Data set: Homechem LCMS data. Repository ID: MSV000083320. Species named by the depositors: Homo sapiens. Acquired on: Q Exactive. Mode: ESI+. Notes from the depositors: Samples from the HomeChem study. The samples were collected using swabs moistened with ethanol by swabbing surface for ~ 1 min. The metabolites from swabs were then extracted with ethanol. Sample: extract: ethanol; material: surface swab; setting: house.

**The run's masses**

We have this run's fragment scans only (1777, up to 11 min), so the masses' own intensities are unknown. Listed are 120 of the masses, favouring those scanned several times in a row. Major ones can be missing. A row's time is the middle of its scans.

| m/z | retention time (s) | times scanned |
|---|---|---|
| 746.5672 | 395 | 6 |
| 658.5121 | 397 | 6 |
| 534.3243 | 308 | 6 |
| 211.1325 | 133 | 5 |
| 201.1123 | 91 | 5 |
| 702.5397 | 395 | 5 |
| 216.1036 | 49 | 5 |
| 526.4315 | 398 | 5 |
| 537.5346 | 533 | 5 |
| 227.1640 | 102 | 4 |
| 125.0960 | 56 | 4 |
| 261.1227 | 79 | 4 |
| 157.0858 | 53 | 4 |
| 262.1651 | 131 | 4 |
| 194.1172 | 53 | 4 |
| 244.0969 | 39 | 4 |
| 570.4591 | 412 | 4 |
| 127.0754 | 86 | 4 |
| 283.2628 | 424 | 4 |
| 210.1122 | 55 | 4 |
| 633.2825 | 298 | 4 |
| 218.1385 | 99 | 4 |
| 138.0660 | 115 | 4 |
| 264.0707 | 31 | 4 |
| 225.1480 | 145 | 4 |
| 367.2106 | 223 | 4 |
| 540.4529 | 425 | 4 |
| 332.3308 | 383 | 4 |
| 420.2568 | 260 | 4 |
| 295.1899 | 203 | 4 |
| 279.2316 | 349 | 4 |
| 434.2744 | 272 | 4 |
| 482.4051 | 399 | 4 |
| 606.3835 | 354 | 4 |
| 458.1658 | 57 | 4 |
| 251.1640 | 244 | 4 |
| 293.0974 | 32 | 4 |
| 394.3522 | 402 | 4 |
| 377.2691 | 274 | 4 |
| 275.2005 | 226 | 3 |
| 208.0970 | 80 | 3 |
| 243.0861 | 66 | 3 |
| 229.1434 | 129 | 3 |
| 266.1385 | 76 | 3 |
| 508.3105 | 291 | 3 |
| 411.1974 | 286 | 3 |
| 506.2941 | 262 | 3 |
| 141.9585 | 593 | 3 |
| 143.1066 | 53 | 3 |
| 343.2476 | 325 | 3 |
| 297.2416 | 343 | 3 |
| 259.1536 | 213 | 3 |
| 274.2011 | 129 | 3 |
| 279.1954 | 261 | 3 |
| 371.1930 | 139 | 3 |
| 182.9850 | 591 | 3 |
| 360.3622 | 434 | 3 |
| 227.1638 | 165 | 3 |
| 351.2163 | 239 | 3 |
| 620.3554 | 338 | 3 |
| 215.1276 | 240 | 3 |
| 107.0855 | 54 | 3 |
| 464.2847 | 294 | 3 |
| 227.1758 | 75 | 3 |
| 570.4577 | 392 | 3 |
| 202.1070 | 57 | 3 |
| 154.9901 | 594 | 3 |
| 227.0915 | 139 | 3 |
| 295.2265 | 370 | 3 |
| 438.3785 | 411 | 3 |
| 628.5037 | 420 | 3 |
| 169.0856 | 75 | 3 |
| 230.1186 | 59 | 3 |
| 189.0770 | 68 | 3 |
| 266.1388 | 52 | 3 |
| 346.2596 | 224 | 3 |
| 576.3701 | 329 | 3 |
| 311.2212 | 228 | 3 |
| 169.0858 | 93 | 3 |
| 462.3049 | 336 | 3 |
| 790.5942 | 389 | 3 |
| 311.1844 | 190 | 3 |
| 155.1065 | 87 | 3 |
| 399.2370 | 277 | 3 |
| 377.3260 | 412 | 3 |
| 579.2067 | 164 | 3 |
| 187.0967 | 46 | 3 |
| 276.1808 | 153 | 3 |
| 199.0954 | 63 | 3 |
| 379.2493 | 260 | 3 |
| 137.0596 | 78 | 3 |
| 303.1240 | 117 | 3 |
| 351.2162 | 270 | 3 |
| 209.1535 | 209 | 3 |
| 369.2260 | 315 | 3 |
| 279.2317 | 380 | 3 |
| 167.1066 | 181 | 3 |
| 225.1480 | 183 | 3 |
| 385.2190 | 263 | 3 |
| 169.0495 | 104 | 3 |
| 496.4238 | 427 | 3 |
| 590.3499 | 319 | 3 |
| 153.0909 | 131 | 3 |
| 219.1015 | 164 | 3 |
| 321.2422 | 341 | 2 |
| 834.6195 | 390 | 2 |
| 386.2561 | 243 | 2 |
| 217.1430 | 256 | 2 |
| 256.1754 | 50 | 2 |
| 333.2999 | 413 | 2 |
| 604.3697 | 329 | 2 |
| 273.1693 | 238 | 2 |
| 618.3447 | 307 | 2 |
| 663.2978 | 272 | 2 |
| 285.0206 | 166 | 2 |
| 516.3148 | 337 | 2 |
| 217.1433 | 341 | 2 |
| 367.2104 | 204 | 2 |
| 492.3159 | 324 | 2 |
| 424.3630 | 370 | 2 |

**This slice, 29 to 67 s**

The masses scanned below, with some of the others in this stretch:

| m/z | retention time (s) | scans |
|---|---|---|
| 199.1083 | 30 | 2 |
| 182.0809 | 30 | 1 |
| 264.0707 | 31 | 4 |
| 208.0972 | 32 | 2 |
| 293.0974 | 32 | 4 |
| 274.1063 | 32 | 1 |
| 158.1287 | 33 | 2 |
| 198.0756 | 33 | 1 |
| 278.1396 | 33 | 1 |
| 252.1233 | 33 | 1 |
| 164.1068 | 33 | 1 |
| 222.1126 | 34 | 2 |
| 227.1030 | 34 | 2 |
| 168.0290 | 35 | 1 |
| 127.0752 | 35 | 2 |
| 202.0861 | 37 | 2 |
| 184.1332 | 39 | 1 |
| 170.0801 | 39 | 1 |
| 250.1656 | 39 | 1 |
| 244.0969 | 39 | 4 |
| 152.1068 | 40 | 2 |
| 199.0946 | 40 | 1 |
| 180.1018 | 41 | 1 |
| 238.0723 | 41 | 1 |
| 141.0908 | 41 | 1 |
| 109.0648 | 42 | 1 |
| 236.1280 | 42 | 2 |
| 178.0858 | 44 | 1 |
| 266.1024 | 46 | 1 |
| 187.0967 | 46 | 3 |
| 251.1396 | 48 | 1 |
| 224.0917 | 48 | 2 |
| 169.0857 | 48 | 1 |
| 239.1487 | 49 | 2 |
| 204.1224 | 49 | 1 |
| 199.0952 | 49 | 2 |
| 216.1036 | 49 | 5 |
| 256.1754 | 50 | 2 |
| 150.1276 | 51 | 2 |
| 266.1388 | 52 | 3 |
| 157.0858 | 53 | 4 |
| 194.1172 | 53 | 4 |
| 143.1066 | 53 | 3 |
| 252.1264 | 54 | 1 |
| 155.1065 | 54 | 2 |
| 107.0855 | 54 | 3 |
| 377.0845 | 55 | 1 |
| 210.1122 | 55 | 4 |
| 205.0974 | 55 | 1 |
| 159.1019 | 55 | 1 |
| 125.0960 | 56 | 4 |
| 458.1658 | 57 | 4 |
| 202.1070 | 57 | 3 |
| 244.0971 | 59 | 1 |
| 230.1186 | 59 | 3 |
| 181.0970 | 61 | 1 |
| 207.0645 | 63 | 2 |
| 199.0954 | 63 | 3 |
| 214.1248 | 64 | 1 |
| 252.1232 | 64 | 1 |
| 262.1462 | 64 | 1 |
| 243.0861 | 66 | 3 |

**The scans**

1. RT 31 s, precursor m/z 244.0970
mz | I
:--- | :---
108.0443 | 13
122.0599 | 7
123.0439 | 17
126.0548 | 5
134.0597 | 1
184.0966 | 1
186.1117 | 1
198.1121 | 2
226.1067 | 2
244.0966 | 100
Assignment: C14H14NO3+; most likely C14H13NO3 as [M+H]+. No structure assigned.
Assigned peaks:
- 244.0966: C14H14NO3+ precursor
- 134.0597: C8H8NO+
- 126.0548: C6H8NO2+
- 123.0439: C7H7O2+
- 122.0599: C7H8NO+
- 108.0443: C6H6NO+

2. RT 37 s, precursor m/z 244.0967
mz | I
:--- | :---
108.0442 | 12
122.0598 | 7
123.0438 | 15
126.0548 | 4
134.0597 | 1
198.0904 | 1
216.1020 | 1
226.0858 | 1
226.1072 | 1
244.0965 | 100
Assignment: C14H14NO3+; most likely C14H13NO3 as [M+H]+. No structure assigned.
Assigned peaks:
- 244.0965: C14H14NO3+ precursor
- 198.0904: C13H12NO+ loss of CH2O2
- 134.0597: C8H8NO+
- 126.0548: C6H8NO2+
- 123.0438: C7H7O2+
- 122.0598: C7H8NO+
- 108.0442: C6H6NO+

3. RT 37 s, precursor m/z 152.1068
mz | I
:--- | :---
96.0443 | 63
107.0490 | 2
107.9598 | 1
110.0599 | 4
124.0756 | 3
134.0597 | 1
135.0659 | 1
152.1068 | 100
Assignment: The ion is C9H14NO+.
Assigned peaks:
- 152.1068: C9H14NO+ precursor
- 124.0756: C7H10NO+ loss of C2H4
- 110.0599: C6H8NO+ loss of C3H6
- 96.0443: C5H6NO+ loss of C4H8

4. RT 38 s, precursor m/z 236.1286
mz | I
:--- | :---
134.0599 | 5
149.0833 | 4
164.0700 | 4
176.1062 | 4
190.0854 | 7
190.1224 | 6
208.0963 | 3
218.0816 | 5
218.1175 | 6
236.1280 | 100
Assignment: The ion is C13H18NO3+.
Assigned peaks:
- 236.1280: C13H18NO3+ precursor
- 218.1175: C13H16NO2+ loss of H2O
- 208.0963: C11H14NO3+ loss of C2H4
- 190.1224: C12H16NO+ loss of CH2O2
- 190.0854: C11H12NO2+ loss of C2H6O
- 176.1062: C11H14NO+ loss of C2H4O2
- 164.0700: C9H10NO2+ loss of C4H8O
- 149.0833: C9H11NO+•
- 134.0599: C8H8NO+

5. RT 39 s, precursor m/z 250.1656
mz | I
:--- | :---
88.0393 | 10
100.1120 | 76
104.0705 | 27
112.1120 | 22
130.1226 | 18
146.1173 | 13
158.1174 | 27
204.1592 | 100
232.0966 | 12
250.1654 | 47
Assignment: C11H24NO5+; most likely C11H23NO5 as [M+H]+. No structure assigned. Likely class: Carboxylic acids and derivatives.
Structure candidates for C11H23NO5 [M+H]+, most likely first:
- CCCCCC(NCC(O)C(O)CO)C(=O)O (in silico): 0.09
- CCCCCC(NC(CO)(CO)CO)C(=O)O (in silico): 0.03
- none of these: 0.88
Assigned peaks:
- 250.1654: C11H24NO5+ precursor
- 204.1592: C10H22NO3+ loss of CH2O2
- 158.1174: C8H16NO2+ loss of C3H8O3
- 146.1173: C7H16NO2+
- 130.1226: C7H16NO+
- 112.1120: C7H14N+
- 104.0705: C4H10NO2+
- 100.1120: C6H14N+
- 88.0393: C3H6NO2+

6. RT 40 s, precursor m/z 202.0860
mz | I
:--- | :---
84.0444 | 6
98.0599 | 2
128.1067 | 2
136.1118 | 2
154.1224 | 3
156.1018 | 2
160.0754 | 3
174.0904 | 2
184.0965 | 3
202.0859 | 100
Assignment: The ion is C12H12NO2+.
Assigned peaks:
- 202.0859: C12H12NO2+ precursor
- 174.0904: C11H12NO+ loss of CO
- 160.0754: C10H10NO+ loss of C2H2O
- 98.0599: C5H8NO+
- 84.0444: C4H6NO+

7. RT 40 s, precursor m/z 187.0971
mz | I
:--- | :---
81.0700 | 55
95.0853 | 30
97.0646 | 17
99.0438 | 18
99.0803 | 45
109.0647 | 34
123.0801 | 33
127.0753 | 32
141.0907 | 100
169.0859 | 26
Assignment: The ion is C9H15O4+. Possibly formed in the source.
Assigned peaks:
- 169.0859: C9H13O3+ loss of H2O
- 141.0907: C8H13O2+ loss of CH2O2
- 127.0753: C7H11O2+ loss of C2H4O2
- 123.0801: C8H11O+ loss of CH2O2 + H2O
- 109.0647: C7H9O+ loss of C2H6O3
- 99.0803: C6H11O+ loss of C3H4O3
- 99.0438: C5H7O2+ loss of C4H8O2
- 97.0646: C6H9O+ loss of C3H6O3
- 95.0853: C7H11+ loss of C2H4O4
- 81.0700: C6H9+

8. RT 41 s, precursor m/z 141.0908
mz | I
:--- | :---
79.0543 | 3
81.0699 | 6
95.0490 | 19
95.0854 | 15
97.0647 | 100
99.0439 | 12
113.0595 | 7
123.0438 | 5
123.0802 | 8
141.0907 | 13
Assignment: The ion is C8H13O2+.
Assigned peaks:
- 141.0907: C8H13O2+ precursor
- 123.0802: C8H11O+ loss of H2O
- 113.0595: C6H9O2+ loss of C2H4
- 99.0439: C5H7O2+ loss of C3H6
- 97.0647: C6H9O+ loss of C2H4O
- 95.0854: C7H11+ loss of CH2O2
- 95.0490: C6H7O+ loss of C2H6O
- 81.0699: C6H9+ loss of C2H4O2

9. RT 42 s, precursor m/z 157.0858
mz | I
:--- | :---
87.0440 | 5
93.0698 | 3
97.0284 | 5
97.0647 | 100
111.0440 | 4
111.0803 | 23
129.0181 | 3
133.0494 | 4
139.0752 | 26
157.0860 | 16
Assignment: The ion is C8H13O3+.
Assigned peaks:
- 157.0860: C8H13O3+ precursor
- 139.0752: C8H11O2+ loss of H2O
- 111.0803: C7H11O+ loss of CH2O2
- 111.0440: C6H7O2+ loss of C2H6O
- 97.0647: C6H9O+ loss of C2H4O2
- 97.0284: C5H5O2+ loss of C3H8O
- 87.0440: C4H7O2+ loss of C4H6O

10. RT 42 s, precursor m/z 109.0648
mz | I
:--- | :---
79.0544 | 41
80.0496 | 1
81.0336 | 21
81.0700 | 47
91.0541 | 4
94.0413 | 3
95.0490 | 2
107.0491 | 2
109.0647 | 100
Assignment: The ion is C7H9O+.
Assigned peaks:
- 109.0647: C7H9O+ precursor
- 91.0541: C7H7+ loss of H2O
- 81.0700: C6H9+ loss of CO
- 81.0336: C5H5O+ loss of C2H4
- 79.0544: C6H7+ loss of CH2O

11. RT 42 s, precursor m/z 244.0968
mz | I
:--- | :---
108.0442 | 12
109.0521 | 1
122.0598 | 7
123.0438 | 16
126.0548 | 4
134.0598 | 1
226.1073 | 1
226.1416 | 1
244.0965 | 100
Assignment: C14H14NO3+; most likely C14H13NO3 as [M+H]+. No structure assigned.
Assigned peaks:
- 244.0965: C14H14NO3+ precursor
- 134.0598: C8H8NO+
- 126.0548: C6H8NO2+
- 123.0438: C7H7O2+
- 122.0598: C7H8NO+
- 108.0442: C6H6NO+

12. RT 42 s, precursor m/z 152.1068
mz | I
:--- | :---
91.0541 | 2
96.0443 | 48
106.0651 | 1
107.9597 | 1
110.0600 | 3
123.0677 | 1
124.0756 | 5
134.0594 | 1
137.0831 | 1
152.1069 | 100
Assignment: The ion is C9H14NO+.
Structure candidates for C9H13NO [M+H]+, most likely first:
- N-butyl-1-(furan-2-yl)methanimine, CCCCN=Cc1ccco1: 0.09
- 1-(furan-2-yl)-N-isobutylmethanimine, CC(C)CN=Cc1ccco1: 0.03
- none of these: 0.88
Assigned peaks:
- 152.1069: C9H14NO+ precursor
- 124.0756: C7H10NO+ loss of C2H4
- 110.0600: C6H8NO+ loss of C3H6
- 96.0443: C5H6NO+ loss of C4H8

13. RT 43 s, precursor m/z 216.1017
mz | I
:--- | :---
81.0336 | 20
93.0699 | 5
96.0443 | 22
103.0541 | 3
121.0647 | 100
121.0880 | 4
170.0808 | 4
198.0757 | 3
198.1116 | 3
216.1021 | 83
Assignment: C13H14NO2+; most likely C13H13NO2 as [M+H]+. No structure assigned.
Assigned peaks:
- 216.1021: C13H14NO2+ precursor
- 121.0647: C8H9O+ loss of C5H5NO
- 96.0443: C5H6NO+
- 93.0699: C7H9+
- 81.0336: C5H5O+

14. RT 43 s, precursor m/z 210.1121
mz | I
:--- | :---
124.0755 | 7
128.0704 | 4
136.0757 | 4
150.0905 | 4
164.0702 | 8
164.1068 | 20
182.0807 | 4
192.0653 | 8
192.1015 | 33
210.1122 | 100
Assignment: C11H16NO3+; most likely C11H15NO3 as [M+H]+. No structure assigned.
Assigned peaks:
- 210.1122: C11H16NO3+ precursor
- 192.1015: C11H14NO2+ loss of H2O
- 182.0807: C9H12NO3+ loss of C2H4
- 164.1068: C10H14NO+ loss of CH2O2
- 164.0702: C9H10NO2+ loss of C2H6O
- 150.0905: C9H12NO+ loss of C2H4O2
- 136.0757: C8H10NO+ loss of C3H6O2
- 128.0704: C6H10NO2+ loss of C5H6O
- 124.0755: C7H10NO+ loss of C4H6O2

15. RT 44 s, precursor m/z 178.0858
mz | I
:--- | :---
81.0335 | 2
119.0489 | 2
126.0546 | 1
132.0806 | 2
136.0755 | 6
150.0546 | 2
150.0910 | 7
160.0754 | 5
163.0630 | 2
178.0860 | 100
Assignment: The ion is C10H12NO2+.
Assigned peaks:
- 178.0860: C10H12NO2+ precursor
- 163.0630: C9H9NO2+•
- 160.0754: C10H10NO+ loss of H2O
- 150.0910: C9H12NO+ loss of CO
- 150.0546: C8H8NO2+ loss of C2H4
- 136.0755: C8H10NO+ loss of C2H2O
- 132.0806: C9H10N+ loss of CH2O2
- 126.0546: C6H8NO2+ loss of C4H4
- 119.0489: C8H7O+ loss of C2H5NO
- 81.0335: C5H5O+ loss of C5H7NO

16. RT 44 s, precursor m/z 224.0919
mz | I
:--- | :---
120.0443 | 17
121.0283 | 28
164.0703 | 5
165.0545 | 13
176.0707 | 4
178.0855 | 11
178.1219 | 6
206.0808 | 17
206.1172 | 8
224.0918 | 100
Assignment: C11H14NO4+; most likely C11H13NO4 as [M+H]+. No structure assigned.
Structure candidates for C11H13NO4 [M+H]+, most likely first:
- 2-[4,4-bis(hydroxymethyl)-5H-1,3-oxazol-2-yl]phenol, OCC1(CO)COC(c2ccccc2O)=N1: 0.33
- none of these: 0.67
Assigned peaks:
- 224.0918: C11H14NO4+ precursor
- 206.0808: C11H12NO3+ loss of H2O
- 178.0855: C10H12NO2+ loss of CH2O2
- 176.0707: C10H10NO2+ loss of CH4O2
- 165.0545: C9H9O3+ loss of C2H5NO
- 164.0703: C9H10NO2+ loss of C2H4O2
- 121.0283: C7H5O2+
- 120.0443: C7H6NO+

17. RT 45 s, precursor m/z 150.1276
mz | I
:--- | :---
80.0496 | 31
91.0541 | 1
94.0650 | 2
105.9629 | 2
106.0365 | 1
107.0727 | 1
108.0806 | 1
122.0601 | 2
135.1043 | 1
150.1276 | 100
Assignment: The ion is C10H16N+.
Assigned peaks:
- 150.1276: C10H16N+ precursor
- 94.0650: C6H8N+ loss of C4H8
- 80.0496: C5H6N+ loss of C5H10

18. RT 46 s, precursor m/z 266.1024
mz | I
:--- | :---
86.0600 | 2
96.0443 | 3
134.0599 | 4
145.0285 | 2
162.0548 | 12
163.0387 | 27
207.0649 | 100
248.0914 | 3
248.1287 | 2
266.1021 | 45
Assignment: The ion is C13H16NO5+.
Assigned peaks:
- 266.1021: C13H16NO5+ precursor
- 207.0649: C11H11O4+ loss of C2H5NO
- 163.0387: C9H7O3+
- 162.0548: C9H8NO2+
- 134.0599: C8H8NO+

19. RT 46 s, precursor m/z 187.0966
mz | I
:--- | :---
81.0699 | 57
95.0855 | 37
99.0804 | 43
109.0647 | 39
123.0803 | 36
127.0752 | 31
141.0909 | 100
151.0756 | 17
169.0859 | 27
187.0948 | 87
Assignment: C9H15O4+; most likely C9H14O4 as [M+H]+. No structure assigned.
Assigned peaks:
- 187.0948: C9H15O4+ precursor
- 169.0859: C9H13O3+ loss of H2O
- 151.0756: C9H11O2+ loss of 2 H2O
- 141.0909: C8H13O2+ loss of CH2O2
- 127.0752: C7H11O2+ loss of C2H4O2
- 123.0803: C8H11O+ loss of CH2O2 + H2O
- 109.0647: C7H9O+ loss of C2H6O3
- 99.0804: C6H11O+ loss of C3H4O3
- 95.0855: C7H11+ loss of C2H4O4
- 81.0699: C6H9+

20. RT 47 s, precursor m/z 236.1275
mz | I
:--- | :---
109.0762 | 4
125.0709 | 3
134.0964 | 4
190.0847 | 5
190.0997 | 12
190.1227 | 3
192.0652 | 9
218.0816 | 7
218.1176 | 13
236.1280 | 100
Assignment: The ion is C13H18NO3+.
Assigned peaks:
- 236.1280: C13H18NO3+ precursor
- 218.1176: C13H16NO2+ loss of H2O
- 192.0652: C10H10NO3+ loss of C3H8
- 190.1227: C12H16NO+ loss of CH2O2
- 134.0964: C9H12N+

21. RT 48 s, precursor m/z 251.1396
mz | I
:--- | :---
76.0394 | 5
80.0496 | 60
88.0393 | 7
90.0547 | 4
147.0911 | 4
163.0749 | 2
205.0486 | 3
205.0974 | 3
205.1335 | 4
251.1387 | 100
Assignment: The ion is C13H19N2O3+.
Structure candidates for C13H19N2O3 [M]+, most likely first:
- O=C(O)CNC(=O)CCCCC[n+]1ccccc1 (in silico): 0.17
- none of these: 0.83
Assigned peaks:
- 251.1387: C13H19N2O3+ precursor
- 205.1335: C12H17N2O+ loss of CH2O2
- 205.0974: C11H13N2O2+ loss of C2H6O
- 147.0911: C9H11N2+
- 90.0547: C3H8NO2+
- 88.0393: C3H6NO2+
- 80.0496: C5H6N+
- 76.0394: C2H6NO2+

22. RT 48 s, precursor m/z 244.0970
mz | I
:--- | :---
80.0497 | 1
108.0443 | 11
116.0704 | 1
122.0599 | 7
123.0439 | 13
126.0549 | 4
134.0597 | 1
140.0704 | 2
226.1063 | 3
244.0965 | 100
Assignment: C14H14NO3+; most likely C14H13NO3 as [M+H]+. No structure assigned.
Assigned peaks:
- 244.0965: C14H14NO3+ precursor
- 140.0704: C7H10NO2+
- 134.0597: C8H8NO+
- 126.0549: C6H8NO2+
- 123.0439: C7H7O2+
- 122.0599: C7H8NO+
- 108.0443: C6H6NO+
- 80.0497: C5H6N+

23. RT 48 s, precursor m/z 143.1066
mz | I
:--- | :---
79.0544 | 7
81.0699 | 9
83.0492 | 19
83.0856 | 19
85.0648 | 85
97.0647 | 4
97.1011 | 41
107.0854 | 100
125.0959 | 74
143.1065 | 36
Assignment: C8H15O2+; most likely C8H14O2 as [M+H]+. No structure assigned.
Assigned peaks:
- 143.1065: C8H15O2+ precursor
- 107.0854: C8H11+ loss of 2 H2O
- 97.1011: C7H13+ loss of CH2O2
- 85.0648: C5H9O+ loss of C3H6O
- 83.0856: C6H11+ loss of C2H4O2
- 83.0492: C5H7O+ loss of C3H8O
- 81.0699: C6H9+ loss of C2H6O2
- 79.0544: C6H7+

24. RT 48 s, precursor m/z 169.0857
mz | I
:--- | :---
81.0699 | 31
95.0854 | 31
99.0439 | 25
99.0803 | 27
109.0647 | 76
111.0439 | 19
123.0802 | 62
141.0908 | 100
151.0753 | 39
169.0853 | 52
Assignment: Elutes with scan 19, and the two masses fit one molecule, C9H14O4, as [M+H]+ there and [M+H-H2O]+ here. That would make the ion C9H13O3+.
Assigned peaks:
- 169.0853: C9H13O3+ precursor
- 151.0753: C9H11O2+ loss of H2O
- 141.0908: C8H13O2+ loss of CO
- 123.0802: C8H11O+ loss of CH2O2
- 111.0439: C6H7O2+ loss of C3H6O
- 109.0647: C7H9O+ loss of C2H4O2
- 99.0803: C6H11O+ loss of C3H2O2
- 99.0439: C5H7O2+ loss of C4H6O
- 95.0854: C7H11+ loss of C2H2O3
- 81.0699: C6H9+ loss of C3H4O3

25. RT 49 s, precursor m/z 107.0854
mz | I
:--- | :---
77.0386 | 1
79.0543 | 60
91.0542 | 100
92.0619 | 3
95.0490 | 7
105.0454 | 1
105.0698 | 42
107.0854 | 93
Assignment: Elutes with scan 23, and together they fit one molecule, C8H14O2, as [M+H]+ there and [M+H-2H2O]+ here. So this ion is probably C8H11+.
Assigned peaks:
- 107.0854: C8H11+ precursor
- 91.0542: C7H7+ loss of CH4
- 79.0543: C6H7+ loss of C2H4

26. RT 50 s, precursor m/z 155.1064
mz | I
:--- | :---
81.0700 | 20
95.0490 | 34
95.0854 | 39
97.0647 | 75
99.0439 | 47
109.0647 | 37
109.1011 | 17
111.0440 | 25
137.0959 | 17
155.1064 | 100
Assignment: C9H15O2+; most likely C9H14O2 as [M+H]+. No structure assigned.
Assigned peaks:
- 155.1064: C9H15O2+ precursor
- 137.0959: C9H13O+ loss of H2O
- 111.0440: C6H7O2+ loss of C3H8
- 109.1011: C8H13+ loss of CH2O2
- 109.0647: C7H9O+ loss of C2H6O
- 99.0439: C5H7O2+ loss of C4H8
- 97.0647: C6H9O+ loss of C3H6O
- 95.0854: C7H11+ loss of C2H4O2
- 95.0490: C6H7O+ loss of C3H8O
- 81.0700: C6H9+ loss of C3H6O2

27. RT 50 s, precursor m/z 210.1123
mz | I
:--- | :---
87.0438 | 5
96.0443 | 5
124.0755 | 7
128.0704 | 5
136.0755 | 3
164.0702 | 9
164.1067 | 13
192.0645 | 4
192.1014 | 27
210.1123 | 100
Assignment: The ion is C11H16NO3+.
Assigned peaks:
- 210.1123: C11H16NO3+ precursor
- 192.1014: C11H14NO2+ loss of H2O
- 164.1067: C10H14NO+ loss of CH2O2
- 164.0702: C9H10NO2+ loss of C2H6O
- 136.0755: C8H10NO+ loss of C3H6O2
- 128.0704: C6H10NO2+ loss of C5H6O
- 124.0755: C7H10NO+ loss of C4H6O2
- 96.0443: C5H6NO+
- 87.0438: C4H7O2+

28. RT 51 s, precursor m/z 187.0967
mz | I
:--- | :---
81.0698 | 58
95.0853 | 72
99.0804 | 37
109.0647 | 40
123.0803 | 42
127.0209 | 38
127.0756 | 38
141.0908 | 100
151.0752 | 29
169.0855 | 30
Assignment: C9H15O4+; most likely C9H14O4 as [M+H]+. No structure assigned.
Assigned peaks:
- 169.0855: C9H13O3+ loss of H2O
- 151.0752: C9H11O2+ loss of 2 H2O
- 141.0908: C8H13O2+ loss of CH2O2
- 127.0756: C7H11O2+ loss of C2H4O2
- 123.0803: C8H11O+ loss of CH2O2 + H2O
- 109.0647: C7H9O+ loss of C2H6O3
- 99.0804: C6H11O+ loss of C3H4O3
- 95.0853: C7H11+ loss of C2H4O4
- 81.0698: C6H9+

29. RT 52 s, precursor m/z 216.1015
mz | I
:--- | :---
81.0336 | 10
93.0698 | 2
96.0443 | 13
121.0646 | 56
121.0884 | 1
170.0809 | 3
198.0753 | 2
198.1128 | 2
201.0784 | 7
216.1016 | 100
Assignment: The ion is C13H14NO2+.
Assigned peaks:
- 216.1016: C13H14NO2+ precursor
- 201.0784: C12H11NO2+•
- 121.0646: C8H9O+ loss of C5H5NO
- 96.0443: C5H6NO+
- 93.0698: C7H9+
- 81.0336: C5H5O+

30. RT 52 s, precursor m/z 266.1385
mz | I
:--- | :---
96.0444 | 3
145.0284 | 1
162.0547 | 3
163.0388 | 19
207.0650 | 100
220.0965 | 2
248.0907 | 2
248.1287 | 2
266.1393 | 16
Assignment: The ion is C14H20NO4+.
Assigned peaks:
- 266.1393: C14H20NO4+ precursor
- 207.0650: C11H11O4+ loss of C3H9N
- 163.0388: C9H7O3+

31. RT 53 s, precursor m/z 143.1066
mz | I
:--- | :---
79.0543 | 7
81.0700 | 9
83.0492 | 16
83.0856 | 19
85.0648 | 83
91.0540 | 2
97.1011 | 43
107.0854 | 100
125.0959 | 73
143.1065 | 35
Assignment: C8H15O2+; most likely C8H14O2 as [M+H]+. No structure assigned.
Assigned peaks:
- 143.1065: C8H15O2+ precursor
- 107.0854: C8H11+ loss of 2 H2O
- 97.1011: C7H13+ loss of CH2O2
- 85.0648: C5H9O+ loss of C3H6O
- 83.0856: C6H11+ loss of C2H4O2
- 83.0492: C5H7O+ loss of C3H8O
- 81.0700: C6H9+ loss of C2H6O2
- 79.0543: C6H7+

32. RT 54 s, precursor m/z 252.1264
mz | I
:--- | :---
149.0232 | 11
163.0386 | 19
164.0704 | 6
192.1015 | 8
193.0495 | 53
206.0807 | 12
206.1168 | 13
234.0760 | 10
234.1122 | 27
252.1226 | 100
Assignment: Unassigned.

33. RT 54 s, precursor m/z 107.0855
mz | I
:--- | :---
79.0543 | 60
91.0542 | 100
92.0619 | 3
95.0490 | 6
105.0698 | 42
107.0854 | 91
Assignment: Comes out with scan 23, and the two masses fit one molecule, C8H14O2, as [M+H]+ there and [M+H-2H2O]+ here. That would make the ion C8H11+.
Structure candidates for C8H12O [M+H-H2O]+, most likely first:
- 2,5-dimethylcyclohexa-2,4-dien-1-ol, CC1=CC=C(C)C(O)C1: 0.07
- 1,5-dimethylcyclohexa-2,4-dien-1-ol, CC1=CC=CC(C)(O)C1: 0.06
- 1,4-dimethylcyclohexa-2,4-dien-1-ol, CC1=CCC(C)(O)C=C1: 0.05
- none of these: 0.82
Assigned peaks:
- 107.0854: C8H11+ precursor
- 91.0542: C7H7+ loss of CH4
- 79.0543: C6H7+ loss of C2H4

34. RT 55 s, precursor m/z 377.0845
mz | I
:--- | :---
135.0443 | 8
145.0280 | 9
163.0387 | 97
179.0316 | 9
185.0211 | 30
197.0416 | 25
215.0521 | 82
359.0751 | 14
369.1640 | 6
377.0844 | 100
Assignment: [M+Na]+ of Chlorogenic Acid (C16H18O9); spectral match. OC(=O)C1(O)CC(O)C(O)C(OC(=O)C=Cc2ccc(O)c(O)c2)C1.
Assigned peaks:
- 377.0844: C16H18NaO9+ precursor
- 215.0521: C7H12NaO6+
- 197.0416: C7H10NaO5+
- 185.0211: C9H6NaO3+
- 179.0316: C7H8NaO4+
- 163.0387: C9H7O3+ caffeoyl acylium

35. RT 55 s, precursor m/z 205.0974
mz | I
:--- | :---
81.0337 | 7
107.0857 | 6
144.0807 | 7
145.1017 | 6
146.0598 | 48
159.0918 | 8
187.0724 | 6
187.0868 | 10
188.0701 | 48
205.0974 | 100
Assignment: C11H13N2O2+; most likely C11H12N2O2 as [M+H]+. No structure assigned.
Structure candidates for C11H12N2O2 [M+H]+, most likely first:
- Tryptophan, NC(Cc1c[nH]c2ccccc12)C(=O)O: 0.46
- 2-(1H-indol-3-ylmethylamino)acetic acid, O=C(O)CNCc1c[nH]c2ccccc12: 0.03
- none of these: 0.51
Assigned peaks:
- 205.0974: C11H13N2O2+ precursor
- 188.0701: C11H10NO2+ loss of NH3
- 187.0868: C11H11N2O+ loss of H2O
- 159.0918: C10H11N2+ loss of CH2O2
- 146.0598: C9H8NO+ loss of C2H5NO
- 144.0807: C10H10N+ loss of CH3NO2
- 107.0857: C8H11+ loss of C3H2N2O2
- 81.0337: C5H5O+

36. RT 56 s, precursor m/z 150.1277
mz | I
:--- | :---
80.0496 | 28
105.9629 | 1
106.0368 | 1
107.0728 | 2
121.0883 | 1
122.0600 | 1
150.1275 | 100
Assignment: The ion is C10H16N+. Likely class: Pyridines and derivatives.
Structure candidates for C10H16N [M]+, most likely first:
- 1-pentylpyridin-1-ium, CCCCC[n+]1ccccc1: 0.16
- 1-(3-methylbutyl)pyridin-1-ium, CC(C)CC[n+]1ccccc1: 0.10
- none of these: 0.74
Assigned peaks:
- 150.1275: C10H16N+ precursor
- 80.0496: C5H6N+ loss of C5H10

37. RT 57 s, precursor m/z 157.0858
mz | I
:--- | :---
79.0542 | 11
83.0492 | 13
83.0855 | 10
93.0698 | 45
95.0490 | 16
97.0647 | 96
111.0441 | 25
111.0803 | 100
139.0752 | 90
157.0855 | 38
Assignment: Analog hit: Terrein | CC=CC1=CC(=O)C(O)C1O | [M+H]+ | delta +2.0157 | +H2. Formula C8H12O3, [M+H]+. Reads as two more hydrogens (a reduced form). Treat the relationship as a lead only.
Assigned peaks:
- 157.0855: C8H13O3+ precursor
- 139.0752: C8H11O2+ loss of H2O
- 111.0803: C7H11O+ loss of CH2O2
- 111.0441: C6H7O2+ loss of C2H6O
- 97.0647: C6H9O+ loss of C2H4O2
- 95.0490: C6H7O+ loss of C2H6O2
- 93.0698: C7H9+ loss of CH2O2 + H2O
- 83.0855: C6H11+ loss of C2H2O3
- 79.0542: C6H7+ loss of C2H6O3

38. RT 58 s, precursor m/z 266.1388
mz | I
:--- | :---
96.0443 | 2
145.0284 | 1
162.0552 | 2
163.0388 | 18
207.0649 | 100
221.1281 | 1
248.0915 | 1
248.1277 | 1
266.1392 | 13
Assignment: The ion is C14H20NO4+.
Assigned peaks:
- 266.1392: C14H20NO4+ precursor
- 207.0649: C11H11O4+ loss of C3H9N
- 163.0388: C9H7O3+

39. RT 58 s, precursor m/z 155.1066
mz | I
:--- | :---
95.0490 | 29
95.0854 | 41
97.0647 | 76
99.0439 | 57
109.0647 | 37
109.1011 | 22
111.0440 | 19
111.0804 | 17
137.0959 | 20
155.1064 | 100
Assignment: C9H15O2+; most likely C9H14O2 as [M+H]+. No structure assigned.
Assigned peaks:
- 155.1064: C9H15O2+ precursor
- 137.0959: C9H13O+ loss of H2O
- 111.0804: C7H11O+ loss of C2H4O
- 111.0440: C6H7O2+ loss of C3H8
- 109.1011: C8H13+ loss of CH2O2
- 109.0647: C7H9O+ loss of C2H6O
- 99.0439: C5H7O2+ loss of C4H8
- 97.0647: C6H9O+ loss of C3H6O
- 95.0854: C7H11+ loss of C2H4O2
- 95.0490: C6H7O+ loss of C3H8O

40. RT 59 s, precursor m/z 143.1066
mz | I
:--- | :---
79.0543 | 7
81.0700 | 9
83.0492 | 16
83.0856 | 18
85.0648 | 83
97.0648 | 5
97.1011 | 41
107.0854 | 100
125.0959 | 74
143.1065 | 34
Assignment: C8H15O2+; most likely C8H14O2 as [M+H]+. No structure assigned.
Assigned peaks:
- 143.1065: C8H15O2+ precursor
- 107.0854: C8H11+ loss of 2 H2O
- 97.1011: C7H13+ loss of CH2O2
- 97.0648: C6H9O+ loss of C2H6O
- 85.0648: C5H9O+ loss of C3H6O
- 83.0856: C6H11+ loss of C2H4O2
- 83.0492: C5H7O+ loss of C3H8O
- 81.0700: C6H9+ loss of C2H6O2
- 79.0543: C6H7+

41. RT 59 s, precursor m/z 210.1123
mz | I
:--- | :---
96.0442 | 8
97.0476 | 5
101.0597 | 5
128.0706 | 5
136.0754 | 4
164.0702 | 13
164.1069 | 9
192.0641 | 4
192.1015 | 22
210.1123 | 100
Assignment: C11H16NO3+; most likely C11H15NO3 as [M+H]+. No structure assigned.
Assigned peaks:
- 210.1123: C11H16NO3+ precursor
- 192.1015: C11H14NO2+ loss of H2O
- 164.1069: C10H14NO+ loss of CH2O2
- 164.0702: C9H10NO2+ loss of C2H6O
- 136.0754: C8H10NO+ loss of C3H6O2
- 128.0706: C6H10NO2+ loss of C5H6O
- 101.0597: C5H9O2+
- 96.0442: C5H6NO+

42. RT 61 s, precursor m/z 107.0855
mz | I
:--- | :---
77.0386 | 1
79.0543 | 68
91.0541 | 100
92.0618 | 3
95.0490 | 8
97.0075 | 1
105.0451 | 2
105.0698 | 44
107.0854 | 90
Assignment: This mass peaks at the same time as that of scan 23, and together they fit one molecule, C8H14O2, as [M+H]+ there and [M+H-2H2O]+ here. That would make the ion C8H11+.
Assigned peaks:
- 107.0854: C8H11+ precursor
- 91.0541: C7H7+ loss of CH4
- 79.0543: C6H7+ loss of C2H4

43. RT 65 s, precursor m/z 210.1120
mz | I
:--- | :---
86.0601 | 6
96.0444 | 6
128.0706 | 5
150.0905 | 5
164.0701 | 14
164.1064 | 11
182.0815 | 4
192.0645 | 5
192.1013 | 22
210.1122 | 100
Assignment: C11H16NO3+; most likely C11H15NO3 as [M+H]+. No structure assigned.
Assigned peaks:
- 210.1122: C11H16NO3+ precursor
- 192.1013: C11H14NO2+ loss of H2O
- 182.0815: C9H12NO3+ loss of C2H4
- 164.1064: C10H14NO+ loss of CH2O2
- 164.0701: C9H10NO2+ loss of C2H6O
- 150.0905: C9H12NO+ loss of C2H4O2
- 128.0706: C6H10NO2+ loss of C5H6O
- 96.0444: C5H6NO+
- 86.0601: C4H8NO+

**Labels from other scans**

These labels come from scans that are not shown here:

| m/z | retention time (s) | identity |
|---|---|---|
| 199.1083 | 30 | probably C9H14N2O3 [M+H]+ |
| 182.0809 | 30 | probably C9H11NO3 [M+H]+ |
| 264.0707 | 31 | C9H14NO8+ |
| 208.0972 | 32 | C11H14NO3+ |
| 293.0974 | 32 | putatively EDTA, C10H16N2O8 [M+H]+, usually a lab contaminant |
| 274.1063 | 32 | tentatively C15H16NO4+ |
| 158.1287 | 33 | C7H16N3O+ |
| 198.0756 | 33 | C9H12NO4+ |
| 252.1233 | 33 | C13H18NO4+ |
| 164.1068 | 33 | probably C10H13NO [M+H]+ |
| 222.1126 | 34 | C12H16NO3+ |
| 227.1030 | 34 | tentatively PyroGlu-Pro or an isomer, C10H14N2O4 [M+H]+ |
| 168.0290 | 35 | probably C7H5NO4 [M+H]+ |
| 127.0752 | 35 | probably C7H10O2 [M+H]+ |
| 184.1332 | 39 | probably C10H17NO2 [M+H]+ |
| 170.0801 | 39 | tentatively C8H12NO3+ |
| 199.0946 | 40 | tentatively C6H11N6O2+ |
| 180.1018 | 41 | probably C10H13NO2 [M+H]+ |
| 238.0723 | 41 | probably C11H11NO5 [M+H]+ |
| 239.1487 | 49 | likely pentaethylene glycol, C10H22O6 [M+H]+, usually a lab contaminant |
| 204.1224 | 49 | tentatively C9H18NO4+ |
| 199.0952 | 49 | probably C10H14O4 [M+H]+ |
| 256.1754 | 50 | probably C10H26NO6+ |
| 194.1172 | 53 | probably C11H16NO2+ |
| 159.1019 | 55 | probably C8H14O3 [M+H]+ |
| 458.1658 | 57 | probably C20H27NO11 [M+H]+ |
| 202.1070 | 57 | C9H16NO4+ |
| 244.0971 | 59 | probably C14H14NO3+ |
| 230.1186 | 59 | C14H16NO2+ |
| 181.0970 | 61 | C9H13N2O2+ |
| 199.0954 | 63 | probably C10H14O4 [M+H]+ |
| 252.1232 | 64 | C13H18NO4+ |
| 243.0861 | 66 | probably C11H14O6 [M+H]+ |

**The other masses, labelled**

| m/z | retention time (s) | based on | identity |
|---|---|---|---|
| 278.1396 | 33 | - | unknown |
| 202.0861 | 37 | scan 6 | C12H12NO2+ |
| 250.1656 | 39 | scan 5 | probably C11H23NO5 [M+H]+ |
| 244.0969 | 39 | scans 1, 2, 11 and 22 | probably C14H13NO3 [M+H]+ |
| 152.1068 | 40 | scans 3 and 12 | C9H14NO+ |
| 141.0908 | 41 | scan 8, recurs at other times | C8H13O2+ (perhaps background, or a peak's tail) |
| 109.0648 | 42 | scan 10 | C7H9O+ |
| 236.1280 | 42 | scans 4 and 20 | C13H18NO3+ |
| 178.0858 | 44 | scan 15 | C10H12NO2+ |
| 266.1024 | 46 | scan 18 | C13H16NO5+ |
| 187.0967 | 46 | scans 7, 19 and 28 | probably C9H14O4 [M+H]+ |
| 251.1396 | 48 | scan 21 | C13H19N2O3+ |
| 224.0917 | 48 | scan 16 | probably C11H13NO4 [M+H]+ |
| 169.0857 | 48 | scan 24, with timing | probably [M+H-H2O]+ of the molecule that gives 187.0967 (C9H14O4) |
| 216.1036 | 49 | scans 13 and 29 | probably C13H13NO2 [M+H]+ |
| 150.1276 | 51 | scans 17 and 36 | C10H16N+ |
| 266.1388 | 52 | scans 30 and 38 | C14H20NO4+ |
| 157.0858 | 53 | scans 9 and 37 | probably C8H12O3 [M+H]+ |
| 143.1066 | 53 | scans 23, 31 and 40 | probably C8H14O2 [M+H]+ |
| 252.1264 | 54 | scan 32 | unknown |
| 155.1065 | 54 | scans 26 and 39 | probably C9H14O2 [M+H]+ |
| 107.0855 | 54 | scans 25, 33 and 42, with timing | probably [M+H-2H2O]+ of the molecule that gives 143.1066 (C8H14O2) |
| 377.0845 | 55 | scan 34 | putatively Chlorogenic Acid, C16H18O9 [M+Na]+ |
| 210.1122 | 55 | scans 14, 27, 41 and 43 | probably C11H15NO3 [M+H]+ |
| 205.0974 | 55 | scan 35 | probably C11H12N2O2 [M+H]+ |
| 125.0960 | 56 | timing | probably [M+H-H2O]+ of the molecule that gives 143.1066 (C8H14O2) |
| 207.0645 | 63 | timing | probably [M+H-2H2O]+ of the molecule that gives 243.0861 (C11H14O6) |
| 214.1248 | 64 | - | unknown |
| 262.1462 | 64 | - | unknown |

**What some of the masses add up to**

- At 46 s, 2 masses probably come from one molecule, C9H14O4: 187.0967 [M+H]+ and 169.0857 [M+H-H2O]+.
- At 53 s, 3 masses probably come from one molecule, C8H14O2: 143.1066 [M+H]+, 125.0960 [M+H-H2O]+ and 107.0855 [M+H-2H2O]+.
- At 66 s, 2 masses probably come from one molecule, C11H14O6: 243.0861 [M+H]+ and 207.0645 [M+H-2H2O]+.